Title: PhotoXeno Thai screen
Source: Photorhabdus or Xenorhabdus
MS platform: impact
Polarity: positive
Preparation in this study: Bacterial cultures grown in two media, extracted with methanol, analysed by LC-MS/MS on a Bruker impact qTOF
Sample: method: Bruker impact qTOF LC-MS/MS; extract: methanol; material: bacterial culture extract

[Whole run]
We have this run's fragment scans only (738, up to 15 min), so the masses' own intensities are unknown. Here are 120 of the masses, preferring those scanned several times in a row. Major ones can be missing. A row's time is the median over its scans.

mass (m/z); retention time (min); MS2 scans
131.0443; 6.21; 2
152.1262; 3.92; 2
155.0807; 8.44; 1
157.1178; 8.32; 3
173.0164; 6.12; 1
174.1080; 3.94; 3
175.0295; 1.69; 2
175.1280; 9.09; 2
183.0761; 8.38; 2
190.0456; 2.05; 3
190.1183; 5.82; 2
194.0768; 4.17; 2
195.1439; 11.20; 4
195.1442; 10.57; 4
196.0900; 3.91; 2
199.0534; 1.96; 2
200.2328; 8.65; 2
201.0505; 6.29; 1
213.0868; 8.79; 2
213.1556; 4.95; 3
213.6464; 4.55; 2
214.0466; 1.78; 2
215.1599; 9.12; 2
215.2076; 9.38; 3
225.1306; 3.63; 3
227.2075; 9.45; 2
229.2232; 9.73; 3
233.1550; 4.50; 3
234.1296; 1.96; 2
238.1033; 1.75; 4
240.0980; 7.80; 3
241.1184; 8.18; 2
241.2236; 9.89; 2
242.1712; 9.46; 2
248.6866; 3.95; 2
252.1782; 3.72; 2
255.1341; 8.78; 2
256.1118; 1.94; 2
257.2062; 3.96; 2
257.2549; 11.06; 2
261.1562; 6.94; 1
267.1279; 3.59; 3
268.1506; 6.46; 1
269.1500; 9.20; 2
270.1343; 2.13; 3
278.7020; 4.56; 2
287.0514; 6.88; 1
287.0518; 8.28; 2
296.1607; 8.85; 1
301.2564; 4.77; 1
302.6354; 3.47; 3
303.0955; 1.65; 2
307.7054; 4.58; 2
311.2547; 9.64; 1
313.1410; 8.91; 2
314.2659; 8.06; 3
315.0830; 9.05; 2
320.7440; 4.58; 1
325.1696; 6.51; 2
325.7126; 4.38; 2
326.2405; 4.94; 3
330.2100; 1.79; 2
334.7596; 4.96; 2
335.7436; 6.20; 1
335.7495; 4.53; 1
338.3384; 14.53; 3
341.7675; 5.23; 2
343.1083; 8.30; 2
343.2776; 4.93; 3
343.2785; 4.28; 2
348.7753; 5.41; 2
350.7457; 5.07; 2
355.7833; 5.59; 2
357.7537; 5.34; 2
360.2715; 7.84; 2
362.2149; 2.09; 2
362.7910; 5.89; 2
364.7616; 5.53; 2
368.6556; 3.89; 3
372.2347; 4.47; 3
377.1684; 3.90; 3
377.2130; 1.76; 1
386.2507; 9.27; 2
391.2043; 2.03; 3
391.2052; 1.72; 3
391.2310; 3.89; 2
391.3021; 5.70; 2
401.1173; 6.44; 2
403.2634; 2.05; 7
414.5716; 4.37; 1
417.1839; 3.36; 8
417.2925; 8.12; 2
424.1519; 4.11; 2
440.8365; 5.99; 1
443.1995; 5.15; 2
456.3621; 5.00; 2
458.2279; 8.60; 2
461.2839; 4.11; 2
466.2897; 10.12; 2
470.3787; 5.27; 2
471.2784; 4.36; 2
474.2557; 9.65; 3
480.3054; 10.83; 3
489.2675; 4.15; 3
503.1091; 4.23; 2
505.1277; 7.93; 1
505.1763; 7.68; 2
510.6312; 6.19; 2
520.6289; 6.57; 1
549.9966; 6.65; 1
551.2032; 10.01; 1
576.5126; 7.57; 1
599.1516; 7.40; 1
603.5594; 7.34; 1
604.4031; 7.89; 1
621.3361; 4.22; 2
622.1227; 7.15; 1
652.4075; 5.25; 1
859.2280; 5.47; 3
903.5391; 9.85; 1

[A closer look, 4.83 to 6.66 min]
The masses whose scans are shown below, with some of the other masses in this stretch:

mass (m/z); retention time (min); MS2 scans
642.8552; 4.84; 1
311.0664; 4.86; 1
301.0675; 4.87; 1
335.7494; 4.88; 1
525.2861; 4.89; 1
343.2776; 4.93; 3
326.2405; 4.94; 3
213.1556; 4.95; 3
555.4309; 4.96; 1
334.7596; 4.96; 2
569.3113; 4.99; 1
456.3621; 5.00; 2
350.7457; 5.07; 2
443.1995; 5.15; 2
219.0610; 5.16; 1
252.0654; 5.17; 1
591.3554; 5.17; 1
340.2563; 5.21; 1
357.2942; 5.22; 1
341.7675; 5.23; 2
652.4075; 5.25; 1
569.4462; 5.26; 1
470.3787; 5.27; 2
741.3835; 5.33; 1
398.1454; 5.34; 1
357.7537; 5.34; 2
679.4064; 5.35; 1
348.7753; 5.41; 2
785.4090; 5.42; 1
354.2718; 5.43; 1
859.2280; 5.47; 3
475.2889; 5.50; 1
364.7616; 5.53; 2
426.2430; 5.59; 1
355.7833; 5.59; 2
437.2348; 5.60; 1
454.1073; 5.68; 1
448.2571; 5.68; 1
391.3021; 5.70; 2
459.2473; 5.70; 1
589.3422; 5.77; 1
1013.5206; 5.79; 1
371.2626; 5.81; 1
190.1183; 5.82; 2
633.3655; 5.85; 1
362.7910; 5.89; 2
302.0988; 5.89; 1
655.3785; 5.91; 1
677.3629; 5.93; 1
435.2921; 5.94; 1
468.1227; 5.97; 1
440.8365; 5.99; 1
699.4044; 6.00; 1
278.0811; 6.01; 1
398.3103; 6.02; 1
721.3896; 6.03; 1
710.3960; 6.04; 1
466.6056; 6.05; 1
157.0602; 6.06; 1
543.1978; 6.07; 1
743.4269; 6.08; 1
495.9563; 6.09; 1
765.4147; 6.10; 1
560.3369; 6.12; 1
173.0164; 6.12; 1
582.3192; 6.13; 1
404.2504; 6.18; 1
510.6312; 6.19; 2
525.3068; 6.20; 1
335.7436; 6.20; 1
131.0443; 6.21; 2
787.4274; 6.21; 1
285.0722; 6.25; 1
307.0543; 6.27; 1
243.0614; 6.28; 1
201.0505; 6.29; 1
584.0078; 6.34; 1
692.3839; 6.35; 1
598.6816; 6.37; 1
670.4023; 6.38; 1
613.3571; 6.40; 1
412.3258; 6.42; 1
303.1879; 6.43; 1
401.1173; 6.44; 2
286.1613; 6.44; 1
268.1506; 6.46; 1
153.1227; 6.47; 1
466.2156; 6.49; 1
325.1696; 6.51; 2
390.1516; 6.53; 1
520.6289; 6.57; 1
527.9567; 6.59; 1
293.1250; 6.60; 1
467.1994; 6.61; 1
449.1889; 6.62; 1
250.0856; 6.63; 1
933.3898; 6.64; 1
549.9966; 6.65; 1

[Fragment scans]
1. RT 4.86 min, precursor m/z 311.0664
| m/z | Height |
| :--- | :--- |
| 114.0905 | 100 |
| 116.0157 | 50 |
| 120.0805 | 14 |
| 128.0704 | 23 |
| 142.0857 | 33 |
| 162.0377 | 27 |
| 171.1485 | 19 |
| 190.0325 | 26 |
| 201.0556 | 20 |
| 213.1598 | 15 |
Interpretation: Formula candidates: C13H15N2O5S+ 0.17.

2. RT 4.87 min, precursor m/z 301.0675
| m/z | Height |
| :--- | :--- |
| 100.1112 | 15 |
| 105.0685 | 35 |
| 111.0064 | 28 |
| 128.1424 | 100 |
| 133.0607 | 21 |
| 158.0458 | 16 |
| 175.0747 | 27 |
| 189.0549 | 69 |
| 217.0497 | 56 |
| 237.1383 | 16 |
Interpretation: Best ion formula, uncertain: C16H13O6+.

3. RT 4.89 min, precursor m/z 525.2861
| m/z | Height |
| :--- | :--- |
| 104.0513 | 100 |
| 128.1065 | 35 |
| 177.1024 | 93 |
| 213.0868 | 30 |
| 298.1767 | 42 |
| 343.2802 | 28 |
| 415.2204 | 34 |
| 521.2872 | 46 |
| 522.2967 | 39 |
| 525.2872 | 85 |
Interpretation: Best ion formula, uncertain: C22H46NaO12+. This ion alone may not settle the call. Much of the strong signal is not assigned to this ion.

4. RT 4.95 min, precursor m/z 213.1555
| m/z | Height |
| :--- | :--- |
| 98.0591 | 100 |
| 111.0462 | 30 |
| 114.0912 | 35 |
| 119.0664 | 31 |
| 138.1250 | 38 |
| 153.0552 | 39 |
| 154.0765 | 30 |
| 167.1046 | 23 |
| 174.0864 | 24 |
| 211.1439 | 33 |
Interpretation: Best ion formula, uncertain: C7H17N8+. Possibly formed in the source. Much of the strong signal is not assigned to this ion.

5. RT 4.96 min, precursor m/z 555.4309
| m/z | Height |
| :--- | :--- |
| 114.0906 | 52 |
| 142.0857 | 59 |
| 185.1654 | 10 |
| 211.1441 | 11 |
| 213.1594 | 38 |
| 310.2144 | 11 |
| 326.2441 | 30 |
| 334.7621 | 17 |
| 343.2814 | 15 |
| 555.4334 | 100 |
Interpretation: Formula candidates: C31H59N2O6+ 0.13.

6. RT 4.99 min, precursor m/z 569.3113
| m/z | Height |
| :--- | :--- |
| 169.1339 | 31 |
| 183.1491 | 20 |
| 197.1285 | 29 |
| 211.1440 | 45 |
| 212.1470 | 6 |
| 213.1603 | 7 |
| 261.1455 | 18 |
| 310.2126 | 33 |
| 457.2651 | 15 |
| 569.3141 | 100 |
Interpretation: [M+Na]+ of C24H50O13, probably dodecaethylene glycol, OCCOCCOCCOCCOCCOCCOCCOCCOCCOCCOCCOCCO. This ion alone may not settle the call.
Peak assignments:
- 569.3141 C24H50NaO13+ precursor
- 457.2651 C20H41O11+ (*OCCOCCOCCOCCOCCOCCOCCOCCOCCOCCO)

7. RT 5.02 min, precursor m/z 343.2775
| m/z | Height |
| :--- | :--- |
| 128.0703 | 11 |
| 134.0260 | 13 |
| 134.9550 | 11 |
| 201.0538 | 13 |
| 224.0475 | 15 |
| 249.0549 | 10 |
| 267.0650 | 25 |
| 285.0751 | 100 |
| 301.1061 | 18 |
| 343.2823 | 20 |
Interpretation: Best ion formula, uncertain: C16H35N6O2+. A better scan would help confirm this. Much of the strong signal is not assigned to this ion.

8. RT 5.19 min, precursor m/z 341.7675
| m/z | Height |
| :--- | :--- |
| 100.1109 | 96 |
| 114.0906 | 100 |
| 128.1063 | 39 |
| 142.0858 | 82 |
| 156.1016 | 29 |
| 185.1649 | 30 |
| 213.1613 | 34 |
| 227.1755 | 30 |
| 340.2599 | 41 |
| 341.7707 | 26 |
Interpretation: Small ions: 100.1109 C6H14N+.

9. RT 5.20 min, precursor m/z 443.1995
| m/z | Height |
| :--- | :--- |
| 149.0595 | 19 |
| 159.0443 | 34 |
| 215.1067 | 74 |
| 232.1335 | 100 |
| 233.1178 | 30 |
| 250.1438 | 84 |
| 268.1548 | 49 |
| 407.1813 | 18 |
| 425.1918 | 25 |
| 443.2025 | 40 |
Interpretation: [M+H]+ of C20H30N2O9, probably Amicoumacin B, CC(C)CC(NC(=O)C(O)C(O)C(N)CC(=O)O)C(O)Cc1cccc(O)c1C(=O)O. Class: Carboxylic acids and derivatives.
Peak assignments:
- 443.2025 C20H31N2O9+ precursor
- 425.1918 C20H29N2O8+ loss of H2O
- 407.1813 C20H27N2O7+ loss of 2 H2O
- 268.1548 C14H22NO4+ (*NC(CC(C)C)C(O)Cc1cccc(O)c1C(=O)O)
- 250.1438 C14H20NO3+ loss of C6H11NO6
- 233.1178 C14H17O3+
- 232.1335 C14H18NO2+
- 215.1067 C14H15O2+
- 159.0443 C10H7O2+
- 149.0595 C9H9O2+
Structure candidates for C20H30N2O9 [M+H]+, most likely first:
- Amicoumacin B, CC(C)CC(NC(=O)C(O)C(O)C(N)CC(=O)O)C(O)Cc1cccc(O)c1C(=O)O, p=0.74
- not listed, p=0.26

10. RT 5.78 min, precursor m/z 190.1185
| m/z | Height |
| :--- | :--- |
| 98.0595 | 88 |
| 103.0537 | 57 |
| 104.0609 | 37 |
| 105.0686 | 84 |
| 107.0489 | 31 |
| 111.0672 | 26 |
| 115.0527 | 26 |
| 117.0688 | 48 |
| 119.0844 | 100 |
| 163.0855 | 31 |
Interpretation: Not annotated.

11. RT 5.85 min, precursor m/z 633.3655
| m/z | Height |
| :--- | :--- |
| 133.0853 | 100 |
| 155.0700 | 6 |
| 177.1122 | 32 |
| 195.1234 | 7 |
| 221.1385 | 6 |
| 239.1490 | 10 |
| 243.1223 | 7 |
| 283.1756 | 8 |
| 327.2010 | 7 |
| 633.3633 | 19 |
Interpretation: Best ion formula, uncertain: C28H57O15+. A better scan would help confirm this.
Peak assignments:
- 633.3633 C28H57O15+ precursor
- 327.2010 C14H31O8+
- 283.1756 C12H27O7+
- 243.1223 C12H19O5+
- 239.1490 C10H23O6+
- 221.1385 C10H21O5+
- 195.1234 C8H19O5+
- 177.1122 C8H17O4+
- 155.0700 C8H11O3+
- 133.0853 C6H13O3+
Structure candidates for C28H56O15 [M+H]+, most likely first:
- COC(=O)CCOCCOCCOCCOCCOCCOCCOCCOCCOCCOCCOCCOCCO, p=0.27
- CC(=O)OCCOCCOCCOCCOCCOCCOCCOCCOCCOCCOCCOCCOCCO, p=0.07
- not listed, p=0.66

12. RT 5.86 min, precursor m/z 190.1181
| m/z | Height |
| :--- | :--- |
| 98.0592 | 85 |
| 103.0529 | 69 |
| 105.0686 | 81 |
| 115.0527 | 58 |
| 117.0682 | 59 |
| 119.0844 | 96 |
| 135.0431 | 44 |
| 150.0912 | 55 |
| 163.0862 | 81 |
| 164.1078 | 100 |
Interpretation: No confident match or formula.

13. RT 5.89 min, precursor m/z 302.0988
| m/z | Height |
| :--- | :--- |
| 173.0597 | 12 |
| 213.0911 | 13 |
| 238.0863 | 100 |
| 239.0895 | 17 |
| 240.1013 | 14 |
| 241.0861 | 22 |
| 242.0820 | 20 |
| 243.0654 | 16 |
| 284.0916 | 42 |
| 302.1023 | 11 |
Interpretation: Likely metal adduct ion.

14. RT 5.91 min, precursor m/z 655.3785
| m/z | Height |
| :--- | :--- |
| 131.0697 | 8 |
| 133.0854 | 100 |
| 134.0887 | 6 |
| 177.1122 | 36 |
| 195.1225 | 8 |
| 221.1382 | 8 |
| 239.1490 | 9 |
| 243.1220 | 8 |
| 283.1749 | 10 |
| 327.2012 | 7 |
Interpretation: Formula candidates: C38H55O9+ 0.27.

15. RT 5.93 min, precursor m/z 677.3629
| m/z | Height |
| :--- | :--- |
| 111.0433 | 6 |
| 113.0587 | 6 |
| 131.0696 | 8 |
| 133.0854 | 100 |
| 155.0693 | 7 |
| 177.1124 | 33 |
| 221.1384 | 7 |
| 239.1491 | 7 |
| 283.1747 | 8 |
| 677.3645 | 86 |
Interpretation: Formula candidates: C40H53O9+ 0.15.

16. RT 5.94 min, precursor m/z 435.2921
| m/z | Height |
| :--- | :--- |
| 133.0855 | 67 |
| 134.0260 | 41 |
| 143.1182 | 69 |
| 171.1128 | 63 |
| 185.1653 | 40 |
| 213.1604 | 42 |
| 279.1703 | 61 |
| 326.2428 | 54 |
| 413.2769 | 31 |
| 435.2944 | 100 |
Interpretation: Not annotated.

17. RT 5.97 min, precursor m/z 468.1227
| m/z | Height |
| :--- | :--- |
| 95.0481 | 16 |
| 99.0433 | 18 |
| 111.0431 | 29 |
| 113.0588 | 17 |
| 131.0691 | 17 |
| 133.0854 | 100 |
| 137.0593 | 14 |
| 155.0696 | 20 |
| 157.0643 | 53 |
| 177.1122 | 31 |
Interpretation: Formula candidates: C20H26N3O6S2+ 0.09.

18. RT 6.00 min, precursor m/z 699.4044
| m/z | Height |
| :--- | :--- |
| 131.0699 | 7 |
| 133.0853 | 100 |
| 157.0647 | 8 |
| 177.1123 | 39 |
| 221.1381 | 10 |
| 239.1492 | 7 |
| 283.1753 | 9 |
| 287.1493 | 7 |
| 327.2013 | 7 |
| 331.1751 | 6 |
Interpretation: Formula candidates: C40H59O10+ 0.18.

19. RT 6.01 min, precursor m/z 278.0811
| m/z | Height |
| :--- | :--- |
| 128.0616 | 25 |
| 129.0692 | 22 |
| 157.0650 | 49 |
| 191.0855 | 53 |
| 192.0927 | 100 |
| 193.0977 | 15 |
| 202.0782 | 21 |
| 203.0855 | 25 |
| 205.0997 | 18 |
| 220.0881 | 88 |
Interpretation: Probably not a sample metabolite as such: calcium adduct ion, CaC13H18O4+.

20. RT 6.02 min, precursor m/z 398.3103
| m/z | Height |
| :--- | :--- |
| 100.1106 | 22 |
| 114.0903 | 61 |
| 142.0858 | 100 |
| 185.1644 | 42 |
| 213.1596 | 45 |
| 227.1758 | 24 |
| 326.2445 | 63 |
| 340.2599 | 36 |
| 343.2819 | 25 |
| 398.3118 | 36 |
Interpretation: Small ions: 100.1106 C6H14N+.

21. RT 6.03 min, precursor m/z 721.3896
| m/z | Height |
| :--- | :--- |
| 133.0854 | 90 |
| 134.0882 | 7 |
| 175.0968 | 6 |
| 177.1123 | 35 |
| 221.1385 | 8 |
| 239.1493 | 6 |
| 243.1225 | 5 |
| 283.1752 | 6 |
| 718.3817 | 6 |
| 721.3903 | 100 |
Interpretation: Formula candidates: C42H57O10+ 0.17.

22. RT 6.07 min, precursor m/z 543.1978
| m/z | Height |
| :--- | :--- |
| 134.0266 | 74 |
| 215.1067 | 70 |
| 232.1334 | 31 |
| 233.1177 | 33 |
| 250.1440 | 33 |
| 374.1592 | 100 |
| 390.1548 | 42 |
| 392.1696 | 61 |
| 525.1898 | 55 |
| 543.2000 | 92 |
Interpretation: Mass differences fit H2O to 525.1898. Formula candidates: C24H35N2O10S+ 0.11.

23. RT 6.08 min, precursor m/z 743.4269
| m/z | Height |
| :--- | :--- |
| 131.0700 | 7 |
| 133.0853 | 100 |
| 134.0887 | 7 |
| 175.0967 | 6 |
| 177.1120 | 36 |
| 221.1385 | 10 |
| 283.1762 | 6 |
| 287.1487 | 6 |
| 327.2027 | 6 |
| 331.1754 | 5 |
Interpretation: Formula candidates: C42H63O11+ 0.09.

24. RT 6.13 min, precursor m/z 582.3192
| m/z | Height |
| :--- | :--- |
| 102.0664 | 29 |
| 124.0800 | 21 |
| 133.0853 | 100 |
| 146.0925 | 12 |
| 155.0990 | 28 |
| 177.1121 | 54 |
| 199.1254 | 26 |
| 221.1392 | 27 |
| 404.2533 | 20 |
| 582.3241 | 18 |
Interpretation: Best ion formula, uncertain: C24H53ClNO12+.
Peak assignments:
- 582.3241 C24H53ClNO12+ precursor
- 404.2533 C21H39ClNO4+
- 199.1254 C12H20Cl+
- 177.1121 C8H17O4+
- 133.0853 C6H13O3+

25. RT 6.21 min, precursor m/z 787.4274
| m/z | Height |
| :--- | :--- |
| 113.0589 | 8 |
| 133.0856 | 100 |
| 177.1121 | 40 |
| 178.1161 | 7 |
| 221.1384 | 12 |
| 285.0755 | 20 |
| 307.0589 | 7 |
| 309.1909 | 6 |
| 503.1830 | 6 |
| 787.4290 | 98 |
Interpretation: Best ion formula, uncertain: C36H67O18+.
Peak assignments:
- 787.4290 C36H67O18+ precursor
- 309.1909 C14H29O7+
- 307.0589 C18H11O5+
- 285.0755 C16H13O5+
- 221.1384 C10H21O5+
- 177.1121 C8H17O4+
- 133.0856 C6H13O3+
- 113.0589 C6H9O2+

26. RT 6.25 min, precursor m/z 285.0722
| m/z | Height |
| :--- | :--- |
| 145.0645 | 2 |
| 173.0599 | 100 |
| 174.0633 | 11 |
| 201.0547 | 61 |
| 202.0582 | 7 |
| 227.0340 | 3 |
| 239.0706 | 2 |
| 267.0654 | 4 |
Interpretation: Formula candidates: C11H14ClN4O3+ 0.10. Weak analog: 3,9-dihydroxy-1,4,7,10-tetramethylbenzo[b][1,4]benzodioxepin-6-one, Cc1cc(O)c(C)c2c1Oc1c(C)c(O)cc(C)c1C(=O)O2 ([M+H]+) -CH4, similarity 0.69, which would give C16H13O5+.

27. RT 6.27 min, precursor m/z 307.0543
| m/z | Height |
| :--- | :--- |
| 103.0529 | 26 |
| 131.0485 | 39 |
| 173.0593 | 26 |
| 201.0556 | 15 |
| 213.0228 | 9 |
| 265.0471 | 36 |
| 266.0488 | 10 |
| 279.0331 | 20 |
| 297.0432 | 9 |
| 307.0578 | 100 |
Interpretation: Probably not a sample metabolite as such: calcium adduct ion, CaC13H17NO3S+.

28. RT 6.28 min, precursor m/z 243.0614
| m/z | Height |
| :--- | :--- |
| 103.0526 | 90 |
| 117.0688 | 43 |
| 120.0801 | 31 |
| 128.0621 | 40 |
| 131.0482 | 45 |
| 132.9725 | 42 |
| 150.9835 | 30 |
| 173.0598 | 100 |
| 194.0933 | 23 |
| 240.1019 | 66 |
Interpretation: Unassigned.

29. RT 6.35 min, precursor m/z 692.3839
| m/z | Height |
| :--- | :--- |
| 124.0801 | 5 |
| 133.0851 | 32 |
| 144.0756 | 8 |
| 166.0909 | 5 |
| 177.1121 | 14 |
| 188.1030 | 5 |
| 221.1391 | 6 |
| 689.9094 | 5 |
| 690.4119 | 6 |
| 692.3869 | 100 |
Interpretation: Best ion formula, uncertain: C33H58NO14+. A better scan would help confirm this.
Peak assignments:
- 692.3869 C33H58NO14+ precursor
- 177.1121 C8H17O4+
- 133.0851 C6H13O3+

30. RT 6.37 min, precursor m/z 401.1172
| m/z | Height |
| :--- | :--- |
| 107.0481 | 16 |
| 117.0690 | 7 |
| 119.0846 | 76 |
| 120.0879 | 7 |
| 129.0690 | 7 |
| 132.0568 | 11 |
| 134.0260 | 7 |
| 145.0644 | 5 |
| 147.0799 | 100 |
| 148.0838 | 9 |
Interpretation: Formula candidates: C16H21N2O10+ 0.12.

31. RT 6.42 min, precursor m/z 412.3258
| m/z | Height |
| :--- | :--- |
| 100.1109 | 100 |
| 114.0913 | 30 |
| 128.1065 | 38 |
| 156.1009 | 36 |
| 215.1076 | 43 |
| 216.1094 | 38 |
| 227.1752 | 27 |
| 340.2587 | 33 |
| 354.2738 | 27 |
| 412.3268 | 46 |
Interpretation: Small ions: 100.1109 C6H14N+.

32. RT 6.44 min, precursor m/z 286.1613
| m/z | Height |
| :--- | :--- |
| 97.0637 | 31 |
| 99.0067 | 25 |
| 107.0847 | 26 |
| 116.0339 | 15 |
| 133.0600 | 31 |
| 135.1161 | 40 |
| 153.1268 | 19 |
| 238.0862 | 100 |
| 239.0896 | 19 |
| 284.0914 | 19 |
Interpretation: Best ion formula, uncertain: C14H24NO5+. This ion alone may not settle the call.
Peak assignments:
- 153.1268 C10H17O+ loss of C4H7NO4
- 135.1161 C10H15+ loss of C4H9NO5
- 116.0339 C4H6NO3+ loss of C10H18O2
- 107.0847 C8H11+ loss of C6H13NO5
- 99.0067 C4H3O3+ loss of C10H21NO2
- 97.0637 C6H9O+ loss of C8H15NO4

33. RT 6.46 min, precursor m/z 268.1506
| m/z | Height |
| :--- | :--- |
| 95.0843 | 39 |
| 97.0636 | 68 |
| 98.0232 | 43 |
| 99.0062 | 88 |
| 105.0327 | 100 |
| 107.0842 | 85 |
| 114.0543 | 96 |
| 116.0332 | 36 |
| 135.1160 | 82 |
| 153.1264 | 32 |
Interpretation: Best ion formula, uncertain: C14H22NO4+.
Peak assignments:
- 153.1264 C10H17O+ loss of C4H5NO3
- 135.1160 C10H15+ loss of C4H7NO4
- 116.0332 C4H6NO3+ loss of C10H16O
- 114.0543 C5H8NO2+ loss of C9H14O2
- 107.0842 C8H11+ loss of C6H11NO4
- 105.0327 C7H5O+ loss of C7H17NO3
- 99.0062 C4H3O3+ loss of C10H19NO
- 98.0232 C4H4NO2+ loss of C10H18O2
- 97.0636 C6H9O+ loss of C8H13NO3
- 95.0843 C7H11+ loss of C7H11NO4

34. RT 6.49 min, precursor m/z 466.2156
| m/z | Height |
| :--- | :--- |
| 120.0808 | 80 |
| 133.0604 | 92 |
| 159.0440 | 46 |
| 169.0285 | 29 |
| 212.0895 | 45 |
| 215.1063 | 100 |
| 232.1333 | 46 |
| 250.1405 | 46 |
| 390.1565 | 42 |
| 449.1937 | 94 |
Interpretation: Best ion formula, uncertain: C22H32N3O8+.
Peak assignments:
- 449.1937 C22H29N2O8+ loss of NH3
- 390.1565 C20H24NO7+ loss of C2H8N2O
- 232.1333 C14H18NO2+
- 215.1063 C14H15O2+
- 212.0895 C10H14NO4+
- 159.0440 C10H7O2+
- 133.0604 C4H9N2O3+
- 120.0808 C8H10N+
Structure candidates, most likely first:
- CC(=O)NC1CC(=O)OC1C(O)C(=O)NC(CC(C)C)C1Cc2cccc(O)c2C(=O)O1 as [M+NH4]+, p=0.19
- CC(=O)NC(CC(N)=O)C(O)C(O)C(=O)NC(CC(C)C)C1Cc2cccc(O)c2C(=O)O1 as [M+H]+, p=0.14
- not listed, p=0.67

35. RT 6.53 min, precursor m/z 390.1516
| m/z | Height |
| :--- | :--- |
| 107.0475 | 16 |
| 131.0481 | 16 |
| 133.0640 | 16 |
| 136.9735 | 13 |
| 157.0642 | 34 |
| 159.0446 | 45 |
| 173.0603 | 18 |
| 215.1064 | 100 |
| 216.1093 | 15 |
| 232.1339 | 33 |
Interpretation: Tentatively AI-77-F, CC(C)CC(NC(=O)C(O)C1C=CC(=O)O1)C1Cc2cccc(O)c2C(=O)O1 (C20H23NO7, [M+H]+).
Peak assignments:
- 232.1339 C14H18NO2+ loss of C6H6O5
- 215.1064 C14H15O2+ loss of C6H9NO5
- 173.0603 C11H9O2+
- 159.0446 C10H7O2+
- 157.0642 C11H9O+
- 133.0640 C9H9O+
- 131.0481 C9H7O+
- 107.0475 C7H7O+
Structure candidates for C20H23NO7 [M+H]+, most likely first:
- AI-77-F, CC(C)CC(NC(=O)C(O)C1C=CC(=O)O1)C1Cc2cccc(O)c2C(=O)O1, p=0.52
- not listed, p=0.48

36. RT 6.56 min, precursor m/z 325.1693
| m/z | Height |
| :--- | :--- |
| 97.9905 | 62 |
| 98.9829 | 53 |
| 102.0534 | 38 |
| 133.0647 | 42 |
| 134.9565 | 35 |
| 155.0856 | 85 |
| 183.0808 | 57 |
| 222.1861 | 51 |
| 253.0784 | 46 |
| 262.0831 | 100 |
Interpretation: Best ion formula, uncertain: C14H26N2NaO5+. A better scan would help confirm this.
Peak assignments:
- 253.0784 C9H14N2NaO5+ loss of C5H12
- 183.0808 C13H11O+
- 155.0856 C12H11+
- 133.0647 C9H9O+
- 102.0534 C4H8NO2+

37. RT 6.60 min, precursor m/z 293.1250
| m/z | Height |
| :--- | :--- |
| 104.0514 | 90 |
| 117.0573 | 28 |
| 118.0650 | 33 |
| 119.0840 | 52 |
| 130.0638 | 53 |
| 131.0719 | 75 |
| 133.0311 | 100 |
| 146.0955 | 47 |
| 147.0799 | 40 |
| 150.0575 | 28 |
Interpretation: Mass differences fit C6H10O5 to 131.0719.

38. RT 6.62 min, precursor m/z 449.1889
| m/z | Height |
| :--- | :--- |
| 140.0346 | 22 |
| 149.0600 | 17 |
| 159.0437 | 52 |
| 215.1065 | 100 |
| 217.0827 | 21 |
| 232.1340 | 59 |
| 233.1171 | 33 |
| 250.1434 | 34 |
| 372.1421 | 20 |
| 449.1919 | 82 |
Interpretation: Tentatively CC(=O)NC1CC(=O)OC1C(O)C(=O)NC(CC(C)C)C1Cc2cccc(O)c2C(=O)O1 or a related isomer (C22H28N2O8, [M+H]+).
Peak assignments:
- 449.1919 C22H29N2O8+ precursor
- 372.1421 C20H22NO6+ loss of C2H7NO2
- 250.1434 C14H20NO3+ loss of C8H9NO5
- 233.1171 C14H17O3+
- 232.1340 C14H18NO2+
- 215.1065 C14H15O2+
- 159.0437 C10H7O2+
- 149.0600 C9H9O2+
- 140.0346 C6H6NO3+
Structure candidates for C22H28N2O8 [M+H]+, most likely first:
- CC(=O)NC1CC(=O)OC1C(O)C(=O)NC(CC(C)C)C1Cc2cccc(O)c2C(=O)O1, p=0.42
- not listed, p=0.58

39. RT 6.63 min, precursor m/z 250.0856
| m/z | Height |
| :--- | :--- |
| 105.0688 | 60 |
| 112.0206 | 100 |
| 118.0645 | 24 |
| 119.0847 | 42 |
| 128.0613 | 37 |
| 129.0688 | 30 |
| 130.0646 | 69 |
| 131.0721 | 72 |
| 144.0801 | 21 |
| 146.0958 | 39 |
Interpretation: C13H16NO2S+; most likely C13H15NO2S as [M+H]+. No structure assigned. A better scan would help confirm this.
Peak assignments:
- 146.0958 C10H12N+ loss of C3H4O2S
- 144.0801 C10H10N+ loss of C3H6O2S
- 130.0646 C9H8N+ loss of C4H8O2S
- 129.0688 C10H9+ loss of C3H7NO2S
- 119.0847 C9H11+ loss of C4H5NO2S
- 118.0645 C8H8N+ loss of C5H8O2S
- 112.0206 C5H6NS+ loss of C8H10O2
- 105.0688 C8H9+ loss of C5H7NO2S

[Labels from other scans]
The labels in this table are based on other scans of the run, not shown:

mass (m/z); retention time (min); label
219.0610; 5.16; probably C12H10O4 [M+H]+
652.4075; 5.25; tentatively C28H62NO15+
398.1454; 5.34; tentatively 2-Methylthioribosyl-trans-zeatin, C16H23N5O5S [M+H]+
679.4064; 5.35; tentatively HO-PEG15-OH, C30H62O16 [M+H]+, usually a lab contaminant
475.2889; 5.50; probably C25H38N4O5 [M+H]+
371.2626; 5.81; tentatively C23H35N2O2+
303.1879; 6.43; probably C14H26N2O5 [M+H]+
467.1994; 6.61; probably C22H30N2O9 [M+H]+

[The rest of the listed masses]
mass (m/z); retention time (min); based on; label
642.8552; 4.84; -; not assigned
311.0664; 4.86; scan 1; not assigned
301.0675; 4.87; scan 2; tentatively C16H13O6+
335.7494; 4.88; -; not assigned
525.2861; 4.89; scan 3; tentatively C22H46NaO12+ (the spectrum may be mixed)
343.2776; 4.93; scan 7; tentatively C16H35N6O2+ (the spectrum may be mixed)
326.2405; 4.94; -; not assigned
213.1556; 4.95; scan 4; tentatively C7H17N8+ (the spectrum may be mixed)
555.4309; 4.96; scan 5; not assigned
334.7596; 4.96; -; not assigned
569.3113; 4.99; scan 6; likely dodecaethylene glycol, C24H50O13 [M+Na]+, usually a lab contaminant
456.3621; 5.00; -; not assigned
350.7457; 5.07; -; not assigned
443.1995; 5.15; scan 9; likely Amicoumacin B, C20H30N2O9 [M+H]+
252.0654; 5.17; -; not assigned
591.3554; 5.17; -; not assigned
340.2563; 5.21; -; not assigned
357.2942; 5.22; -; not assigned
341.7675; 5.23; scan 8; not assigned
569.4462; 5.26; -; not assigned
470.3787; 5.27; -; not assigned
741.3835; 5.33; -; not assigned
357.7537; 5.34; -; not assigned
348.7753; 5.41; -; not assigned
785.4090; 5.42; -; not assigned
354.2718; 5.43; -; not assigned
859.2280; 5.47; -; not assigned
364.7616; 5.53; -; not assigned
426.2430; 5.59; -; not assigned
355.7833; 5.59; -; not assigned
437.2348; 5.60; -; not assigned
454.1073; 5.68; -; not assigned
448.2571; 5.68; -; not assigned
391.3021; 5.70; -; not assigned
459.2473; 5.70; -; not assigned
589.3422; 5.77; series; probably a PEG-type polymer or detergent, in a series 44.026 Da apart in neutral mass
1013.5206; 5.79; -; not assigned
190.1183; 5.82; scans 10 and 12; not assigned
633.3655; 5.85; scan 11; tentatively C28H57O15+, in a PEG-type series, so probably a contaminant
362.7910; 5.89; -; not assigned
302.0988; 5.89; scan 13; probably a metal adduct ion
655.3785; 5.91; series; probably a PEG-type polymer or detergent, in a series 44.026 Da apart in neutral mass
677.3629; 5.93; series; probably a PEG-type polymer or detergent, in a series 44.026 Da apart in neutral mass
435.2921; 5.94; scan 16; not assigned
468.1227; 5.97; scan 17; not assigned
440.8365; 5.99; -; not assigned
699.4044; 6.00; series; probably a PEG-type polymer or detergent, in a series 44.026 Da apart in neutral mass
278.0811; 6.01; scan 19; probably a calcium adduct ion
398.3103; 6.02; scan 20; not assigned
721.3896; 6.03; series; probably a PEG-type polymer or detergent, in a series 44.026 Da apart in neutral mass
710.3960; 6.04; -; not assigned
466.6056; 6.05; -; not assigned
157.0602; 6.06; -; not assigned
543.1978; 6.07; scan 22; not assigned
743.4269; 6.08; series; probably a PEG-type polymer or detergent, in a series 44.026 Da apart in neutral mass
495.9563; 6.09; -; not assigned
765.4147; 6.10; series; probably a PEG-type polymer or detergent, in a series 44.026 Da apart in neutral mass
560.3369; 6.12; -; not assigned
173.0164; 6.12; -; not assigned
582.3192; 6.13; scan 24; tentatively C24H53ClNO12+
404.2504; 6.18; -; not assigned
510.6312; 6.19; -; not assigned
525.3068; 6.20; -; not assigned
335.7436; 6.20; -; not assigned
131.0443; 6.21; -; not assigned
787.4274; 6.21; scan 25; tentatively C36H67O18+
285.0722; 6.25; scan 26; not assigned
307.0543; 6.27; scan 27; probably a calcium adduct ion
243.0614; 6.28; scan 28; not assigned
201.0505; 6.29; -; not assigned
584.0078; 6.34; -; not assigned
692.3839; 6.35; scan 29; tentatively C33H58NO14+
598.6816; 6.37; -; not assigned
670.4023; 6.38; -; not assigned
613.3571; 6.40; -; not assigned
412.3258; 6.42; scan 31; not assigned
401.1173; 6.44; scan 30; not assigned
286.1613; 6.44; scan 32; tentatively C14H24NO5+
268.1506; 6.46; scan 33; tentatively C14H22NO4+
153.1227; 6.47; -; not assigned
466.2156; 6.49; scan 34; tentatively C22H32N3O8+
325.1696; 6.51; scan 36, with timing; probably [M+Na]+ of the molecule that gives 303.1879 (C14H26N2O5)
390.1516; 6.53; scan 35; tentatively AI-77-F, C20H23NO7 [M+H]+
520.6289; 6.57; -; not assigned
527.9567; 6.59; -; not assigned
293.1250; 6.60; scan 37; not assigned
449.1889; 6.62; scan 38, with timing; tentatively CC(=O)NC1CC(=O)OC1C(O)C(=O)NC(CC(C)C)C1Cc2cccc(O)c2C(=O)O1 or an isomer, C22H28N2O8 [M+H]+, though it may just be [M+H-H2O]+ of the molecule that gives 467.1994 (C22H30N2O9)
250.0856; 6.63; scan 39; probably C13H15NO2S [M+H]+
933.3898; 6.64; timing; probably [2M+H]+ of the molecule that gives 467.1994 (C22H30N2O9)
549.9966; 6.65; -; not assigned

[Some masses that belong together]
- At 6.43 min, 2 masses probably come from one molecule, C14H26N2O5: 303.1879 [M+H]+ and 325.1696 [M+Na]+.
- At 6.61 min, 2 masses probably come from one molecule, C22H30N2O9: 467.1994 [M+H]+ and 933.3898 [2M+H]+.